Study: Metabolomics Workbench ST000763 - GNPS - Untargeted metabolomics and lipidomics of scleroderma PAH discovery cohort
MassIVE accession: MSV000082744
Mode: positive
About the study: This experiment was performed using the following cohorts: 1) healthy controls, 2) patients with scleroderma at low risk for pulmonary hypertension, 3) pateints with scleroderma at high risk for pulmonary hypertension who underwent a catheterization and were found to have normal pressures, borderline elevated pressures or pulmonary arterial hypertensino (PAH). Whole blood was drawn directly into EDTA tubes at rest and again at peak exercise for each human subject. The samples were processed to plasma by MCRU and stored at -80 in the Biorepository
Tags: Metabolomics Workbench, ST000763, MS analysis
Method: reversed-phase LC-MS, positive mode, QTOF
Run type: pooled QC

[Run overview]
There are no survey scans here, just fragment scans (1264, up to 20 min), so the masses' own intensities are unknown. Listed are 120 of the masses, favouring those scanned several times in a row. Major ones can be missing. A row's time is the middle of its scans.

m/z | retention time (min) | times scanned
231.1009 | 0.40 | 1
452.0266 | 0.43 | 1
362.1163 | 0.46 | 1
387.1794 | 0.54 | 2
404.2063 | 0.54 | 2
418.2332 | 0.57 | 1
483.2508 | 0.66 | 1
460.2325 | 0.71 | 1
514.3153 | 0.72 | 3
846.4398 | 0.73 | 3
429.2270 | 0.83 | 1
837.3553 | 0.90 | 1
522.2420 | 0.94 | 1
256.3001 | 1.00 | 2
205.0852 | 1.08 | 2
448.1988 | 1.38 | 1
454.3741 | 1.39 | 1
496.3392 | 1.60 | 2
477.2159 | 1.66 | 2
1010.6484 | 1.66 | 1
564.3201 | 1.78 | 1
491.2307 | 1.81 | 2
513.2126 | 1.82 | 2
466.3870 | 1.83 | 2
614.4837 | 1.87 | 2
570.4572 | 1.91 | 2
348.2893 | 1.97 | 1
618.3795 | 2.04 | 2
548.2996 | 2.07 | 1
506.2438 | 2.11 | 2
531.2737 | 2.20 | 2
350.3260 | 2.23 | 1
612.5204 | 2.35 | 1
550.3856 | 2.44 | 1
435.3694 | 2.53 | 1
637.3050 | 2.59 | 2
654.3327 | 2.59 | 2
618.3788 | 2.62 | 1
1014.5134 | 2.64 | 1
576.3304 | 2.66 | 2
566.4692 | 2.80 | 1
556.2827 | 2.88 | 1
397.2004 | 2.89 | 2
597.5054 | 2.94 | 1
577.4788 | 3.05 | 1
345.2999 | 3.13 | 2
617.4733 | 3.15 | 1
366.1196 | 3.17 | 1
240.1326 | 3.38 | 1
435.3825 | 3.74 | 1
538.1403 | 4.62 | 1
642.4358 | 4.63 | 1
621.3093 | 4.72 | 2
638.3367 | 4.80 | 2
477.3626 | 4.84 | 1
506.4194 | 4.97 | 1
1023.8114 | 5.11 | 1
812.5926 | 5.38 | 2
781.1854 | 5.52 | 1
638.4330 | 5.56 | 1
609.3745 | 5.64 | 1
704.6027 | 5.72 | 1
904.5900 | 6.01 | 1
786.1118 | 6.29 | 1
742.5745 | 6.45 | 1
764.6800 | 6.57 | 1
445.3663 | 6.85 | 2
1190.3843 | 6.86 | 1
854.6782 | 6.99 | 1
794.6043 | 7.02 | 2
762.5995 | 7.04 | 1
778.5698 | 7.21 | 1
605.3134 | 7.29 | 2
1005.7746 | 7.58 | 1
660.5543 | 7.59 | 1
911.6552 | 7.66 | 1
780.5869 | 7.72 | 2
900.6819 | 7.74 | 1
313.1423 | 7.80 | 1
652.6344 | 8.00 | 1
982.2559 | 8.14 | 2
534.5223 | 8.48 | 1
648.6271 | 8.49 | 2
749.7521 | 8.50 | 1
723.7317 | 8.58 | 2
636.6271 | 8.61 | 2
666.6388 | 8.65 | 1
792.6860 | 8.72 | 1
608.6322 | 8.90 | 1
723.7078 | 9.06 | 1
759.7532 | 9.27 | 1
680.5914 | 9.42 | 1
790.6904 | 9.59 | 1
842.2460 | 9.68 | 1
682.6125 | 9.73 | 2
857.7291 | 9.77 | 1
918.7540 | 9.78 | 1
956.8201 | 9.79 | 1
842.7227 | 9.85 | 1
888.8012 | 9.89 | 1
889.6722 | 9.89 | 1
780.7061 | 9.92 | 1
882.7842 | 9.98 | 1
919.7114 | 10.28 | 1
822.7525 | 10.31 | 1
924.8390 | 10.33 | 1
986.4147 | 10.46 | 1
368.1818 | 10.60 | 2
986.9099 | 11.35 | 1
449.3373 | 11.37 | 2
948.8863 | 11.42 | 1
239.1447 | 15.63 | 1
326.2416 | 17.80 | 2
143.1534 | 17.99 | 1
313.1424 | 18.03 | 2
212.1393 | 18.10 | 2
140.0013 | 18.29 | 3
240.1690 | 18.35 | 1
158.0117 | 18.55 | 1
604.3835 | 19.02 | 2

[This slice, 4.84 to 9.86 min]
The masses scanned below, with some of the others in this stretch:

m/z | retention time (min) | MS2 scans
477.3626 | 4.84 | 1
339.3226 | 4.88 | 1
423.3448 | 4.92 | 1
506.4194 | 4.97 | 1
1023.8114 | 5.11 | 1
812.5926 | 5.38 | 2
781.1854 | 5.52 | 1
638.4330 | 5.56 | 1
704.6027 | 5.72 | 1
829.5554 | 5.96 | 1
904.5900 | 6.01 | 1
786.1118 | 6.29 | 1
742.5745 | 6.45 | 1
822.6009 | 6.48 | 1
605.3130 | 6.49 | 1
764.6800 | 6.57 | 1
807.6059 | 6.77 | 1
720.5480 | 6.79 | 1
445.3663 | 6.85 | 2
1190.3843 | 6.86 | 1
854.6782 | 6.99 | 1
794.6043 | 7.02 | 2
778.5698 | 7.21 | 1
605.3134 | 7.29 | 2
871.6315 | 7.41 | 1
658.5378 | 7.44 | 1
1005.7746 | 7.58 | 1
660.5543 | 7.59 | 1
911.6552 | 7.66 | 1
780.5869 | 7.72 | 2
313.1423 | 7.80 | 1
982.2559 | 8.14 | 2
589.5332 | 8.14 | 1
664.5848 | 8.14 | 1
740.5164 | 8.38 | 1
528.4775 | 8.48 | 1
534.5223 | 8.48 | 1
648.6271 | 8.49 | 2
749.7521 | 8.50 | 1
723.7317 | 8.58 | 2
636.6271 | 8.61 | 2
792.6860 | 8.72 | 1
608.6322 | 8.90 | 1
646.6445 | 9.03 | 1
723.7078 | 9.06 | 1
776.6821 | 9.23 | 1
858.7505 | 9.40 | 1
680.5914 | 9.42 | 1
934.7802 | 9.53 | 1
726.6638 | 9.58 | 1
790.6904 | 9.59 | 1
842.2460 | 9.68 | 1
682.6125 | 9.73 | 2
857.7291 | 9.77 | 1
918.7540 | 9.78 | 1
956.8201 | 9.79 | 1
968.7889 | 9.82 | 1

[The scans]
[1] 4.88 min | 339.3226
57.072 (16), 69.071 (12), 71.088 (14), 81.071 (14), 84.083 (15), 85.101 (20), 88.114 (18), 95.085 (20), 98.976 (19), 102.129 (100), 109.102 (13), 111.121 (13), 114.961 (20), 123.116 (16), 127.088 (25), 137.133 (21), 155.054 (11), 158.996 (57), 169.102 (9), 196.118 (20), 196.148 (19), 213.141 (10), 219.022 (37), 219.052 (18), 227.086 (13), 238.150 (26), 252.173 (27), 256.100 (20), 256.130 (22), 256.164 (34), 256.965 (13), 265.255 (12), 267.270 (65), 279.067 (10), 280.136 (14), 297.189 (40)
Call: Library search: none. No formula scored well. Low-mass fragments fit 137.133 C10H17+, 109.102 C8H13+, 95.085 C7H11+, 85.101 C6H13+, 69.071 C5H9+.

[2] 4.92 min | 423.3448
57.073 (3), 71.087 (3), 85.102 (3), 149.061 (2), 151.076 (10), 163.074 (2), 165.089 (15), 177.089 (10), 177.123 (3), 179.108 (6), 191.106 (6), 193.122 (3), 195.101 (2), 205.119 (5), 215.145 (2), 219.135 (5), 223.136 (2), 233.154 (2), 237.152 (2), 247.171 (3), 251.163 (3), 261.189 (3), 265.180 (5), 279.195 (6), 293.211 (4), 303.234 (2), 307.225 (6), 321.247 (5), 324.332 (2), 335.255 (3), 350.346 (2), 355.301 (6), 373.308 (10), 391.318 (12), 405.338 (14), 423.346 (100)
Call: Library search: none. No formula scored well. Mass differences fit CH4O to 391.318. Low-mass fragments fit 151.076 C9H11O2+, 85.102 C6H13+.

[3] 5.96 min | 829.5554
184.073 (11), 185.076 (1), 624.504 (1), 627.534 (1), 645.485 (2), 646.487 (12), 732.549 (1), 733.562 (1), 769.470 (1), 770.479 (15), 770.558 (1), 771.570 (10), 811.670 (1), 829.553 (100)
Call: Best ion formula, uncertain: C46H80NNaO8P+. What was isolated is the M+1 isotope of that ion.

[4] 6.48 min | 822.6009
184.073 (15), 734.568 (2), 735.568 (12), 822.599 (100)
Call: Likely formula C47H84NO8P ([M+H]+, ion C47H85NO8P+). Likely class: Glycerophospholipids.
Annotated peaks: 822.599 = C47H85NO8P+ (precursor) | 735.568 = C44H80O6P+ (loss of C3H5NO2) | 184.073 = C5H15NO4P+

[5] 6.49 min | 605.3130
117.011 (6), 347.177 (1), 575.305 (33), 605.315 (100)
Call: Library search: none. Formula candidates: C33H51O6P2+, score 0.10. Mass differences fit CH2O to 575.305.

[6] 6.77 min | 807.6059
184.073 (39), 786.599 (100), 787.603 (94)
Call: Best ion formula, uncertain: C47H85NO7P+. What was isolated is the M+1 isotope of that ion.

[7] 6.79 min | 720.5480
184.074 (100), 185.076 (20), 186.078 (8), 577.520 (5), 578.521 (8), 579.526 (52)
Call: Composition C39H79NO8P+; not identified further.
Annotated peaks: 577.520 = C37H69O4+ | 184.074 = C5H15NO4P+

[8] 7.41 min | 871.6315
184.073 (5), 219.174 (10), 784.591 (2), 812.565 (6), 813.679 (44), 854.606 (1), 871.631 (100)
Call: Best ion formula, uncertain: C50H90NNaO7P+. What was isolated is the M+1 isotope of that ion.

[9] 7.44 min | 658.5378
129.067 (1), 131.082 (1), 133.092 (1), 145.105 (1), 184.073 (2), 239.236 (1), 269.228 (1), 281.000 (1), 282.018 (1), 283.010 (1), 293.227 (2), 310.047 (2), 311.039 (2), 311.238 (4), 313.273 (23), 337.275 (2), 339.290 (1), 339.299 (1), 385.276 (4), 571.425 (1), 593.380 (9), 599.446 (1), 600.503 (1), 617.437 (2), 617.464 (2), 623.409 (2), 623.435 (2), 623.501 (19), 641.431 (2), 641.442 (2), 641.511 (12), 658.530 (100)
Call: Level 3: DG 16:0_22:6 | C41H68O5 | [M+NH4]+. Chain lengths come from the fragments; sn-positions and double-bond positions are open.
Annotated peaks: 641.511 = C41H69O5+ (loss of NH3) | 623.501 = C41H67O4+ (loss of H2O + NH3) | 339.290 = C21H39O3+ | 337.275 = C21H37O3+ | 313.273 = C19H37O3+ | 311.238 = C22H31O+ | 293.227 = C22H29+

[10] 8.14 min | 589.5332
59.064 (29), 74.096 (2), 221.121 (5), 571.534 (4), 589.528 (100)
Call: Best ion formula, uncertain: C37H69N2O3+. Another ion of the same compound would help confirm this.

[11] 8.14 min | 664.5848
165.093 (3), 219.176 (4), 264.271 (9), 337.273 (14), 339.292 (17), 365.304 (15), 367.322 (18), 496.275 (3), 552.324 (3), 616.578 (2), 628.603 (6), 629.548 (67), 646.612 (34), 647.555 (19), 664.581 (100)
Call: The ion is best explained as C41H78NO5+.
Annotated peaks: 664.581 = C41H78NO5+ (precursor) | 629.548 = C41H73O4+ (loss of H2O + NH3) | 367.322 = C23H43O3+ | 365.304 = C23H41O3+ | 339.292 = C24H37N+• | 337.273 = C21H37O3+

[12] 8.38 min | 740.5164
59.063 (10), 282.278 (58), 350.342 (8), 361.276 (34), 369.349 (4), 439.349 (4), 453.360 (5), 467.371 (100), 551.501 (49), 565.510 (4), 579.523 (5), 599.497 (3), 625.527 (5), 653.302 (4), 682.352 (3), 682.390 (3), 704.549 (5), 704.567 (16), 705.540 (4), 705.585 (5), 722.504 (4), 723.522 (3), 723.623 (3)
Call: Likely formula C41H74NO8P ([M+H]+, ion C41H75NO8P+).
Structure candidates for C41H74NO8P [M+H]+, most likely first: CCC=CCC=CCC=CCC=CCCCCCCC(=O)OCC(O)COP(=O)(O)OCCNC(=O)CCCCCCCCCCCCCCC 0.52 | something else 0.48
Annotated peaks: 551.501 = C35H67O4+ (loss of C6H8NO4P) | 467.371 = C28H51O5+ | 361.276 = C23H37O3+ | 350.342 = C23H44NO+ | 282.278 = C18H36NO+

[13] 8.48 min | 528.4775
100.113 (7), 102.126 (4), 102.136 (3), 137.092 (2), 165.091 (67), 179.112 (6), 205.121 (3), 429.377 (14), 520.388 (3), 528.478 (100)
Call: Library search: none. Formula candidates: C35H62NO2+, score 0.84. If right, neutral C35H61NO2, [M+H]+. If C35H62NO2+: fragment formulas: 205.121 C13H17O2+, 165.091 C10H13O2+, 100.113 C6H14N+.

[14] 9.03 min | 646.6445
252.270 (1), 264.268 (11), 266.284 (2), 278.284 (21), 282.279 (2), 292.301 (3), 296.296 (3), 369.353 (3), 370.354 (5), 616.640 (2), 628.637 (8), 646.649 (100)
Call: Likely formula C43H85NO3 ([M+H-H2O]+, ion C43H84NO2+). Likely class: Sphingolipids.
Annotated peaks: 646.649 = C43H84NO2+ (precursor) | 628.637 = C43H82NO+ (loss of H2O) | 616.640 = C42H82NO+ (loss of CH2O) | 296.296 = C19H38NO+ | 292.301 = C20H38N+ | 282.279 = C18H36NO+ | 278.284 = C19H36N+ | 266.284 = C18H36N+ | 264.268 = C18H34N+ | 252.270 = C17H34N+

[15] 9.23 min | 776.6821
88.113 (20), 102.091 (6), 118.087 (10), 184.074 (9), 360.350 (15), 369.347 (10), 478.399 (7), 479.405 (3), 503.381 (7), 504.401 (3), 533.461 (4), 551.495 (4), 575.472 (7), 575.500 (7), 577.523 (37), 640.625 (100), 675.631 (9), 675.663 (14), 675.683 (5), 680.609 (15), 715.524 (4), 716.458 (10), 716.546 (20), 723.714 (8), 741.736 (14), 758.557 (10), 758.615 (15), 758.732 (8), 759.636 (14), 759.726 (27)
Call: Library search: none. No formula scored well. Low-mass fragments fit 118.087 C5H12NO2+, 88.113 C5H14N+.

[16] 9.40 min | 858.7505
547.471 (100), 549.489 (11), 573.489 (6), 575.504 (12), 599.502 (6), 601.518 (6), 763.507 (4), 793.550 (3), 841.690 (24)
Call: Likely formula C54H96O6 ([M+NH4]+, ion C54H100NO6+).
Annotated peaks: 601.518 = C39H69O4+ | 599.502 = C39H67O4+ | 575.504 = C37H67O4+ | 573.489 = C37H65O4+ | 549.489 = C35H65O4+ | 547.471 = C35H63O4+

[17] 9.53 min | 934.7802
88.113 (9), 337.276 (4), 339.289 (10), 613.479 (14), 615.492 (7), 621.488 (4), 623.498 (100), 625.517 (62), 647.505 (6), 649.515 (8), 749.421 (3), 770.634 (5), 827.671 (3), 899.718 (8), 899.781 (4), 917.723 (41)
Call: Best ion formula, uncertain: C58H105NNaO6+. Another ion of the same compound would help confirm this.
Annotated peaks: 649.515 = C41H70NaO4+ | 647.505 = C41H68NaO4+ | 623.498 = C39H68NaO4+ | 613.479 = C37H66NaO5+

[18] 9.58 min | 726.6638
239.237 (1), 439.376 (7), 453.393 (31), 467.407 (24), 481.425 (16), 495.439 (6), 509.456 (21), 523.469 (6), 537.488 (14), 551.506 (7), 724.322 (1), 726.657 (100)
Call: Best ion formula, uncertain: C44H88NO6+.
Annotated peaks: 726.657 = C44H88NO6+ (precursor) | 551.506 = C35H67O4+ (loss of C9H21NO2) | 537.488 = C34H65O4+ (loss of C10H23NO2) | 509.456 = C32H61O4+ | 495.439 = C31H59O4+ | 481.425 = C30H57O4+ | 453.393 = C28H53O4+ | 439.376 = C27H51O4+

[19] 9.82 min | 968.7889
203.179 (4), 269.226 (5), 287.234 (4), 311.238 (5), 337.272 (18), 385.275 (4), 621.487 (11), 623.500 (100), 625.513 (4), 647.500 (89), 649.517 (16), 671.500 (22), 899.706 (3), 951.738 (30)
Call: Best ion formula, uncertain: C58H107NNaO8+. Another ion of the same compound would help confirm this.
Annotated peaks: 649.517 = C41H70NaO4+ | 623.500 = C39H68NaO4+ | 621.487 = C39H66NaO4+ | 311.238 = C22H31O+ | 269.226 = C20H29+ | 203.179 = C15H23+

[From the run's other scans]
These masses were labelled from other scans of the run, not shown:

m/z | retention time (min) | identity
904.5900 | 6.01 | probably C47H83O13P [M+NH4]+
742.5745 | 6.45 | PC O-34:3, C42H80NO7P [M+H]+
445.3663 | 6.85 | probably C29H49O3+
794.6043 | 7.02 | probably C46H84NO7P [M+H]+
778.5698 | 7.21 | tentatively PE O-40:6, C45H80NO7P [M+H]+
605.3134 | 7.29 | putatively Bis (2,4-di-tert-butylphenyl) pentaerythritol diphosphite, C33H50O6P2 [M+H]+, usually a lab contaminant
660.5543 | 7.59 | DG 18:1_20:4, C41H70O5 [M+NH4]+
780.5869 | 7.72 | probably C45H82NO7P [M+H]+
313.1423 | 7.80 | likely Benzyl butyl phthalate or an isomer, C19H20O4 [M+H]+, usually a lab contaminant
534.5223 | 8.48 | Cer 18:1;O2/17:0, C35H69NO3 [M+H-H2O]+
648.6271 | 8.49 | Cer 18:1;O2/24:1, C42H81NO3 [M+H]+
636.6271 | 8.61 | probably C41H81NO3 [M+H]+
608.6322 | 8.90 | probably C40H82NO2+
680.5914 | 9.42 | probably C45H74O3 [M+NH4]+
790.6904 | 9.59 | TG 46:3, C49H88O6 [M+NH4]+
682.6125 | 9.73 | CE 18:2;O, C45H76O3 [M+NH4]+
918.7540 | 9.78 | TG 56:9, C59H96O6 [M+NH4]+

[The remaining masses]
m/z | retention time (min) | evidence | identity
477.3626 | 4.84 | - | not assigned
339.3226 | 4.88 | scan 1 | not assigned
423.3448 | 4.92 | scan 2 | not assigned
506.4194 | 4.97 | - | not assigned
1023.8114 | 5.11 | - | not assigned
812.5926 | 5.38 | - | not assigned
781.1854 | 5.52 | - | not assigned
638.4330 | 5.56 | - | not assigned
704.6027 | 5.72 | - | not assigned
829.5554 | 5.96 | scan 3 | perhaps an isotope peak of C46H80NNaO8P+
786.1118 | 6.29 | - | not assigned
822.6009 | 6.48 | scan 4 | probably C47H84NO8P [M+H]+
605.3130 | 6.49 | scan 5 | not assigned
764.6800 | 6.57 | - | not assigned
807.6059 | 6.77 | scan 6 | perhaps an isotope peak of C47H85NO7P+
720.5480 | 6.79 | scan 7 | C39H79NO8P+
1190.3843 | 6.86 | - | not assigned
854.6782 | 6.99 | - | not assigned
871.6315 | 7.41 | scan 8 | perhaps an isotope peak of C50H90NNaO7P+
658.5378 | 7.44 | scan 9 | DG 16:0_22:6, C41H68O5 [M+NH4]+
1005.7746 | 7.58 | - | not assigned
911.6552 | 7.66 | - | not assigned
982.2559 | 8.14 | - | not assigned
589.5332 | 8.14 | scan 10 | tentatively C37H69N2O3+
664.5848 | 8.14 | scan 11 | C41H78NO5+
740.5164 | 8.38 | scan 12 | probably C41H74NO8P [M+H]+
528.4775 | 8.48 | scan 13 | not assigned
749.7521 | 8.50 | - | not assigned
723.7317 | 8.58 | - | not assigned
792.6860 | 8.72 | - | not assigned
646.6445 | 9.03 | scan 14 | probably C43H85NO3 [M+H-H2O]+
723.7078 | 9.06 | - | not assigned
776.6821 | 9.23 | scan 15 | not assigned
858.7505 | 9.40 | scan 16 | probably C54H96O6 [M+NH4]+
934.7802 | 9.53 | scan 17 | tentatively C58H105NNaO6+
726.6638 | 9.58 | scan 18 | tentatively C44H88NO6+
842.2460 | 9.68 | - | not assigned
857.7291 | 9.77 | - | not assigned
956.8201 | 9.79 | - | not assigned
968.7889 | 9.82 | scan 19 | tentatively C58H107NNaO8+